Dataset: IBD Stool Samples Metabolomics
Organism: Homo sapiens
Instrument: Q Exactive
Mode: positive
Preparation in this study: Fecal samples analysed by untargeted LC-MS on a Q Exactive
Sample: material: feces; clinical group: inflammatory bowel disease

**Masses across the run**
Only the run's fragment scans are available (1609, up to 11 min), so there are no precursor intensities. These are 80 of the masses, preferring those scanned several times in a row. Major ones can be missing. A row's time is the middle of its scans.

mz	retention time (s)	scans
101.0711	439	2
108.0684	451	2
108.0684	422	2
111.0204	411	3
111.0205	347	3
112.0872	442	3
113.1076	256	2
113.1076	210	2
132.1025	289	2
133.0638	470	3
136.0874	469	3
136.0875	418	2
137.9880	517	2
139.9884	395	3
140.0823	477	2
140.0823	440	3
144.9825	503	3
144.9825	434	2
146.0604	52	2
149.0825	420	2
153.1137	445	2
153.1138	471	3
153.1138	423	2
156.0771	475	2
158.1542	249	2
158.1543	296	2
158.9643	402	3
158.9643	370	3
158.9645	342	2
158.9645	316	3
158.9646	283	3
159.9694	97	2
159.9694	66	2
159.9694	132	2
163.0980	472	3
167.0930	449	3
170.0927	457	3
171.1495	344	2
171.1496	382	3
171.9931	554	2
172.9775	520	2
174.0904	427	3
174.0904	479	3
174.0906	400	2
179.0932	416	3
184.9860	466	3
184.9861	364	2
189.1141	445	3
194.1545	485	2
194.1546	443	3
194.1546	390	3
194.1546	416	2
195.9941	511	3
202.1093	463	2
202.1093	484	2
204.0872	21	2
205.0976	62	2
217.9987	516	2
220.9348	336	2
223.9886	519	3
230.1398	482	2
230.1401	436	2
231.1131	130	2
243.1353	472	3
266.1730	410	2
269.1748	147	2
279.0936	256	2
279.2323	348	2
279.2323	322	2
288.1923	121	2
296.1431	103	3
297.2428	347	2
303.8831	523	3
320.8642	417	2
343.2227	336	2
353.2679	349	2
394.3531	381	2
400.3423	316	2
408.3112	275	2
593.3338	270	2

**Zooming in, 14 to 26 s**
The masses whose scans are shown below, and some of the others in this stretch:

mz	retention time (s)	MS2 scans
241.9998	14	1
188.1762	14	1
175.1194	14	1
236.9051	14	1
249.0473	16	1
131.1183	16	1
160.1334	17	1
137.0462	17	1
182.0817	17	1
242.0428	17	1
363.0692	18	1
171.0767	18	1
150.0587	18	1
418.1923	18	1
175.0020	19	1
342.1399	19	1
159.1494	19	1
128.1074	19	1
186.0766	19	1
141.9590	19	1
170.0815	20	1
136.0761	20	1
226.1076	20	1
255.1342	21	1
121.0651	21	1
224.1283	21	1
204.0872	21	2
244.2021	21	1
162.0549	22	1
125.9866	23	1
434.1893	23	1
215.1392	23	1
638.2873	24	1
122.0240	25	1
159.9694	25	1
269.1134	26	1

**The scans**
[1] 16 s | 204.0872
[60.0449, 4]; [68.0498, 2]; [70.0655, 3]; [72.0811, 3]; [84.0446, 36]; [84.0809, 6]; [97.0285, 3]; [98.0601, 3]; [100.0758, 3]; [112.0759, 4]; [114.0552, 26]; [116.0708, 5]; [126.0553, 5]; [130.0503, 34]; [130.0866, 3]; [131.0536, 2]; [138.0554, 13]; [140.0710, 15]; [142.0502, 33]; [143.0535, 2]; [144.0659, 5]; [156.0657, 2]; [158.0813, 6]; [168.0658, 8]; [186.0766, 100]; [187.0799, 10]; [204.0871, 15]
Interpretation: Likely formula C8H13NO5 ([M+H]+, ion C8H14NO5+). Class: Carboxylic acids and derivatives.
Peak assignments:
m/z 84.0446 C4H6NO+ (loss of C4H8O4)
m/z 84.0809 C5H10N+ (loss of C3H4O5)
m/z 114.0552 C5H8NO2+ (loss of C3H6O3)
m/z 116.0708 C5H10NO2+ (loss of C3H4O3)
m/z 126.0553 C6H8NO2+ (loss of C2H6O3)
m/z 130.0503 C5H8NO3+ (loss of C3H6O2)
m/z 138.0554 C7H8NO2+
m/z 140.0710 C7H10NO2+ (loss of CH2O2 + H2O)
m/z 142.0502 C6H8NO3+ (loss of C2H6O2)
m/z 144.0659 C6H10NO3+ (loss of C2H4O2)
m/z 158.0813 C7H12NO3+ (loss of CH2O2)
m/z 168.0658 C8H10NO3+ (loss of 2 H2O)
m/z 186.0766 C8H12NO4+ (loss of H2O)
m/z 204.0871 C8H14NO5+ (precursor)

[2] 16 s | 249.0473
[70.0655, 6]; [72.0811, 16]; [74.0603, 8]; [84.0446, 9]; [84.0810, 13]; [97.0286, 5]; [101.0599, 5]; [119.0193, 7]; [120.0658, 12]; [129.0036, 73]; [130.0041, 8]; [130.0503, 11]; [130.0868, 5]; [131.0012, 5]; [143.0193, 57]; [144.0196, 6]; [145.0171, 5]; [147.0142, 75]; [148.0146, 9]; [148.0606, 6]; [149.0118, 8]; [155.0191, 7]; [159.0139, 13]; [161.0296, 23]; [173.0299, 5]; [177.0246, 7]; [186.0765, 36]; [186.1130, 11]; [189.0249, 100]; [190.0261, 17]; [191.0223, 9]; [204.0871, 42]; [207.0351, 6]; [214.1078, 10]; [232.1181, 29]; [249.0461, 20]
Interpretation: Fragments with one fitting formula: 130.0503 C5H8NO3+, 84.0446 C4H6NO+, 74.0603 C3H8NO+, 70.0655 C4H8N+. Formula: undetermined. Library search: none.

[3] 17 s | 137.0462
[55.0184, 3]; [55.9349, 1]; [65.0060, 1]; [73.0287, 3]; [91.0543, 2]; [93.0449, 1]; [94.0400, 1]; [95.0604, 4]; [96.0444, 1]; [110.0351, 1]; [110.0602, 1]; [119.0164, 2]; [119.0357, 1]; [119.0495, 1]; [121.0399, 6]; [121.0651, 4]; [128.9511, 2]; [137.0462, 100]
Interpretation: Ion formula C5H5N4O+; adduct and structure open.

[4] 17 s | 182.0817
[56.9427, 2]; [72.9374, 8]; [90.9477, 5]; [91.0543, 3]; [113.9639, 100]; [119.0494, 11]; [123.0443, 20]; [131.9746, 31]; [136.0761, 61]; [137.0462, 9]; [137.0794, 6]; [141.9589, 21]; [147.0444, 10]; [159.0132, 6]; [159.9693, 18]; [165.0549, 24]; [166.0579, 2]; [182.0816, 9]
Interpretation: Ion formula C9H12NO3+; adduct and structure open. Some main peaks are unassigned, so the spectrum may be mixed.

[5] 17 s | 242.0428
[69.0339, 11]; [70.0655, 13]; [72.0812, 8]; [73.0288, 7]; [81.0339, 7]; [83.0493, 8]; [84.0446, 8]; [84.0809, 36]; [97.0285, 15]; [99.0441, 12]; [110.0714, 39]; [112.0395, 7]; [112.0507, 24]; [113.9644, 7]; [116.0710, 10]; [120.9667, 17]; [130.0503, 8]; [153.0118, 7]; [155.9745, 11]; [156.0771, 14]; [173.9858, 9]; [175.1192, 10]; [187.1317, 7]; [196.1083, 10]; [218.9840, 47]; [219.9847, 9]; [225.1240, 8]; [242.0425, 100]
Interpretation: Comes out with scan 1, and together they fit one molecule, C8H13NO5, as [M+H]+ there and [M+K]+ here. That would make the ion C8H13KNO5+.

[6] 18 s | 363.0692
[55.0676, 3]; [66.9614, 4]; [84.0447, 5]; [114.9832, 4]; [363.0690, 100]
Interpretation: Ion formula C12H20KO10+; adduct and structure open. This ion alone may not settle the call.

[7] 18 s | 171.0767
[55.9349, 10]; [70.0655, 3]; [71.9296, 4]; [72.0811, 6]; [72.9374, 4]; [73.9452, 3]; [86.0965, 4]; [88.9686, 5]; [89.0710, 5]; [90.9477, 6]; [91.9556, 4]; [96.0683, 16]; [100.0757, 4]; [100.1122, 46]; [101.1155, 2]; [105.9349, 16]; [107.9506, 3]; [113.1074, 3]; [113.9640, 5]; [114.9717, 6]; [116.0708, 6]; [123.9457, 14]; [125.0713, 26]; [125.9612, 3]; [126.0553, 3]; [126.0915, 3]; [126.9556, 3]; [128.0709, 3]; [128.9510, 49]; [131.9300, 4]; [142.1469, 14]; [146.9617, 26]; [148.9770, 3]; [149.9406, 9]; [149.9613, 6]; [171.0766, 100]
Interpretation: Ion formula C7H11N2O3+; adduct and structure open. Some main peaks are unassigned, so the spectrum may be mixed.

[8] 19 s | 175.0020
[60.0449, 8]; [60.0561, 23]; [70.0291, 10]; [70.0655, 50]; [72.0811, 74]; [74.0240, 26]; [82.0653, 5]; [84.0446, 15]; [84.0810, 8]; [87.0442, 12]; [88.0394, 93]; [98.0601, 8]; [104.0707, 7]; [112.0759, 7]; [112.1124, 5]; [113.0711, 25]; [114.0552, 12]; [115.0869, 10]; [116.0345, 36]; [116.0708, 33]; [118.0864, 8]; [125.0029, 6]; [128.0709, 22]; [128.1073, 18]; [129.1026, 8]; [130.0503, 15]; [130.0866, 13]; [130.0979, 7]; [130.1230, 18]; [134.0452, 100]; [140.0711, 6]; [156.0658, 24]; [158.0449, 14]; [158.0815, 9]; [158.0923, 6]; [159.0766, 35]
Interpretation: Best ion formula, uncertain: C5H4KN4O+. This ion alone may not settle the call. Some main peaks are unassigned, so the spectrum may be mixed.

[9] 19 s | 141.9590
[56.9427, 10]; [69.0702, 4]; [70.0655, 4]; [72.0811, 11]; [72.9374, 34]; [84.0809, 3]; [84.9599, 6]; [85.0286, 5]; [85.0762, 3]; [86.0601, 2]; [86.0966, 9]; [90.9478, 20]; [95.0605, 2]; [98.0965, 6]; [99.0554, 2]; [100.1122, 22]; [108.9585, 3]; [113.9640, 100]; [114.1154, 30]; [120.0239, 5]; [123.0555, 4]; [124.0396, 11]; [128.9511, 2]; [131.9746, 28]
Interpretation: Reads as inorganic or metal-containing ion.

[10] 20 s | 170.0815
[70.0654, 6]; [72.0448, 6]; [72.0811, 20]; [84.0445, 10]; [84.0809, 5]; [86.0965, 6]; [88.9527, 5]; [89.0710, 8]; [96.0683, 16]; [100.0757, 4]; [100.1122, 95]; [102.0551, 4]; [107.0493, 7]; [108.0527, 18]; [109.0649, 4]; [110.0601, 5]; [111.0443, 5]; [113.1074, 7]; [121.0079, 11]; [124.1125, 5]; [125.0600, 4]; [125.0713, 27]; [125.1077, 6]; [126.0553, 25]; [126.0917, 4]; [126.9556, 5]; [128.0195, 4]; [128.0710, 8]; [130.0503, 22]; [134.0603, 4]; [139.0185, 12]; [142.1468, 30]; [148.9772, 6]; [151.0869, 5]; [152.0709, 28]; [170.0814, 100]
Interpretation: Ion formula C8H12NO3+; adduct and structure open. This scan alone may not settle the call.

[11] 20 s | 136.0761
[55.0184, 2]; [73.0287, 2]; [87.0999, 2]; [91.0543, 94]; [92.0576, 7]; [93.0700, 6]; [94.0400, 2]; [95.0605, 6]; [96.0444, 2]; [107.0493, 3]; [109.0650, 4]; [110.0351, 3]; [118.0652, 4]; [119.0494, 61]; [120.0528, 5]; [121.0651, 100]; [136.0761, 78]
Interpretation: Ion formula C8H10NO+; adduct and structure open. Possibly formed in the source.
Peak assignments:
m/z 91.0543 C7H7+ (loss of CH3NO)
m/z 93.0700 C7H9+ (loss of HNCO)
m/z 109.0650 C7H9O+ (loss of HCN)
m/z 118.0652 C8H8N+ (loss of H2O)
m/z 119.0494 C8H7O+ (loss of NH3)
m/z 136.0761 C8H10NO+ (precursor)

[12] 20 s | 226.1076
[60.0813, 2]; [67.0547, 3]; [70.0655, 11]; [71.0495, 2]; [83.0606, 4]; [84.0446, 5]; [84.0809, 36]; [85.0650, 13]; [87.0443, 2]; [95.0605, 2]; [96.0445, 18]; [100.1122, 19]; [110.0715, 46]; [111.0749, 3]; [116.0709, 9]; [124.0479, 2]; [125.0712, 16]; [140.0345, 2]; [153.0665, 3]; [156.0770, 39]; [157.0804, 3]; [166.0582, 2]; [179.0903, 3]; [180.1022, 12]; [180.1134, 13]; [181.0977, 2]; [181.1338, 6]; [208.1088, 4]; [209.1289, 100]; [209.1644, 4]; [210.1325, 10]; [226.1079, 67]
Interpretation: Likely formula C11H15NO4 ([M+H]+, ion C11H16NO4+).

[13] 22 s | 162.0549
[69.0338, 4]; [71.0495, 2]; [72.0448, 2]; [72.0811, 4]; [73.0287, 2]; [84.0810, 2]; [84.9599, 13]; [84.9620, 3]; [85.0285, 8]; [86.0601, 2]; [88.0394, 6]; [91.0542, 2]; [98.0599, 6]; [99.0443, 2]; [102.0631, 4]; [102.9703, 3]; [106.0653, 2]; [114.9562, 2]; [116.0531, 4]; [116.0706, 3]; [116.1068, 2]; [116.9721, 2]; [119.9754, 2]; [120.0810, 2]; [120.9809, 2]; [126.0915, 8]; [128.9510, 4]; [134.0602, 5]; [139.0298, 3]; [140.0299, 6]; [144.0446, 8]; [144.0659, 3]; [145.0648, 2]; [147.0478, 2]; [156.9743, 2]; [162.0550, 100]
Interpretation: Ion formula C9H8NO2+; adduct and structure open. This scan alone may not settle the call.

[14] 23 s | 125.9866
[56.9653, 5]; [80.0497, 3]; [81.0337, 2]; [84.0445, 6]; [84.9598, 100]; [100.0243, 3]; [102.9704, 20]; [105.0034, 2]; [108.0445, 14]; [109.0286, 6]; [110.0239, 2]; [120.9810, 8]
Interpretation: Likely calcium adduct ion: CaC3H4NO2+.

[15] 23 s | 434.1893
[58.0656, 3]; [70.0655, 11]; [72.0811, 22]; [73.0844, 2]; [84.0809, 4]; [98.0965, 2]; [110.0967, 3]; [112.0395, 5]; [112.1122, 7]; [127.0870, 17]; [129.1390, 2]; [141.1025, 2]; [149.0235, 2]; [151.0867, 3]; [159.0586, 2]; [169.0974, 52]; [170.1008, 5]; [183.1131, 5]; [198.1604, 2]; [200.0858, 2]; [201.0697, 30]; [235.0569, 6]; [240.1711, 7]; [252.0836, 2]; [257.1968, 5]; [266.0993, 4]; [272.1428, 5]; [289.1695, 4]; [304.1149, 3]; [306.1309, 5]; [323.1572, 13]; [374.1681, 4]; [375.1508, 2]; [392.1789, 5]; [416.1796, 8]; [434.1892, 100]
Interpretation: Likely formula C17H31N5O4S2 ([M+H]+, ion C17H32N5O4S2+). Class: Carboxylic acids and derivatives.
Peak assignments:
m/z 58.0656 C3H8N+
m/z 70.0655 C4H8N+
m/z 72.0811 C4H10N+
m/z 84.0809 C5H10N+
m/z 98.0965 C6H12N+
m/z 110.0967 C7H12N+
m/z 112.0395 C5H6NO2+
m/z 112.1122 C7H14N+
m/z 127.0870 C6H11N2O+
m/z 129.1390 C7H17N2+
m/z 141.1025 C7H13N2O+
m/z 151.0867 C8H11N2O+
m/z 159.0586 C6H11N2OS+
m/z 169.0974 C8H13N2O2+
m/z 183.1131 C9H15N2O2+
m/z 200.0858 C8H14N3OS+
m/z 235.0569 C8H15N2O2S2+ (loss of C9H17N3O2)
m/z 240.1711 C12H22N3O2+ (loss of C5H10N2O2S2)
m/z 257.1968 C12H25N4O2+ (loss of C5H7NO2S2)
m/z 266.0993 C9H20N3O2S2+ (loss of C8H12N2O2)
m/z 272.1428 C12H22N3O2S+ (loss of C5H10N2O2S)
m/z 289.1695 C12H25N4O2S+ (loss of C5H7NO2S)
m/z 304.1149 C12H22N3O2S2+ (loss of C5H10N2O2)
m/z 306.1309 C12H24N3O2S2+ (loss of C5H8N2O2)
m/z 323.1572 C12H27N4O2S2+ (loss of C5H5NO2)
m/z 374.1681 C15H28N5O2S2+ (loss of C2H4O2)
m/z 392.1789 C15H30N5O3S2+ (loss of C2H2O)
m/z 416.1796 C17H30N5O3S2+ (loss of H2O)
m/z 434.1892 C17H32N5O4S2+ (precursor)

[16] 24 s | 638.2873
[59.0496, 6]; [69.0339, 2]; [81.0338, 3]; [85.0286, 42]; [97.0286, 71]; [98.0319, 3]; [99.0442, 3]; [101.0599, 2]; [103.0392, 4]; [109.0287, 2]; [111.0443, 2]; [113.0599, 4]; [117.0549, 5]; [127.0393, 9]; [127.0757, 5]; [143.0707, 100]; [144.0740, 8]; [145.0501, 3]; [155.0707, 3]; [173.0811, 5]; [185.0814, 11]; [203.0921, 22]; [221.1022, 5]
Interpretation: Likely formula C24H44O18 ([M+NH4]+, ion C24H48NO18+).
Peak assignments:
m/z 59.0496 C3H7O+
m/z 85.0286 C4H5O2+
m/z 97.0286 C5H5O2+
m/z 103.0392 C4H7O3+
m/z 113.0599 C6H9O2+
m/z 117.0549 C5H9O3+
m/z 127.0393 C6H7O3+
m/z 127.0757 C7H11O2+
m/z 143.0707 C7H11O3+
m/z 173.0811 C8H13O4+
m/z 185.0814 C9H13O4+
m/z 203.0921 C9H15O5+
m/z 221.1022 C9H17O6+

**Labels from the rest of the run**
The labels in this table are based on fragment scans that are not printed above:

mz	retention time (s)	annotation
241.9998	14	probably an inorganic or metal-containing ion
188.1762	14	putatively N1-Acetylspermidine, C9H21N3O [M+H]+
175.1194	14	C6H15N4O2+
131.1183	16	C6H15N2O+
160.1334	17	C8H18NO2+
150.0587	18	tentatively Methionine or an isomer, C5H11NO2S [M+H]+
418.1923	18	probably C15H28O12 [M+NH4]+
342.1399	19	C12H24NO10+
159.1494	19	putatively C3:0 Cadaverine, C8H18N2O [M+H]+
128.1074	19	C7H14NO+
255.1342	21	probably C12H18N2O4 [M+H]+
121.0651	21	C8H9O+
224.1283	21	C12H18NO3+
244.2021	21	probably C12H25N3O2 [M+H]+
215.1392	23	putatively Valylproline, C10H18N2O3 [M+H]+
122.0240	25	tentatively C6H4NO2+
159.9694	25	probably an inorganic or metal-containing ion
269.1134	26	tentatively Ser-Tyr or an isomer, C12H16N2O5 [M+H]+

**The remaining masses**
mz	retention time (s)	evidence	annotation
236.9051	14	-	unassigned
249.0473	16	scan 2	unassigned
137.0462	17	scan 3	probably C5H5N4O+
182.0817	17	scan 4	probably C9H12NO3+ (the spectrum may be mixed)
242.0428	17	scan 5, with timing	probably [M+K]+ of the molecule that gives 204.0872 (C8H13NO5)
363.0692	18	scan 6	probably C12H20KO10+
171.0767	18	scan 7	probably C7H11N2O3+ (the spectrum may be mixed)
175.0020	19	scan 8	tentatively C5H4KN4O+ (the spectrum may be mixed)
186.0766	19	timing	probably [M+H-H2O]+ of the molecule that gives 204.0872 (C8H13NO5)
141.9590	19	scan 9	probably an inorganic or metal-containing ion
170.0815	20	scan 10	probably C8H12NO3+
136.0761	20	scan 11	C8H10NO+
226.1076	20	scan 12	probably C11H15NO4 [M+H]+
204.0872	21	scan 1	probably C8H13NO5 [M+H]+
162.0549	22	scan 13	probably C9H8NO2+
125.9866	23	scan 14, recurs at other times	probably a calcium adduct ion (perhaps background, or a peak's tail)
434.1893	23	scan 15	probably C17H31N5O4S2 [M+H]+
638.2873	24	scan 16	probably C24H44O18 [M+NH4]+

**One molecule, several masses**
- At 21 s, 3 masses probably come from one molecule, C8H13NO5: 204.0872 [M+H]+, 242.0428 [M+K]+ and 186.0766 [M+H-H2O]+.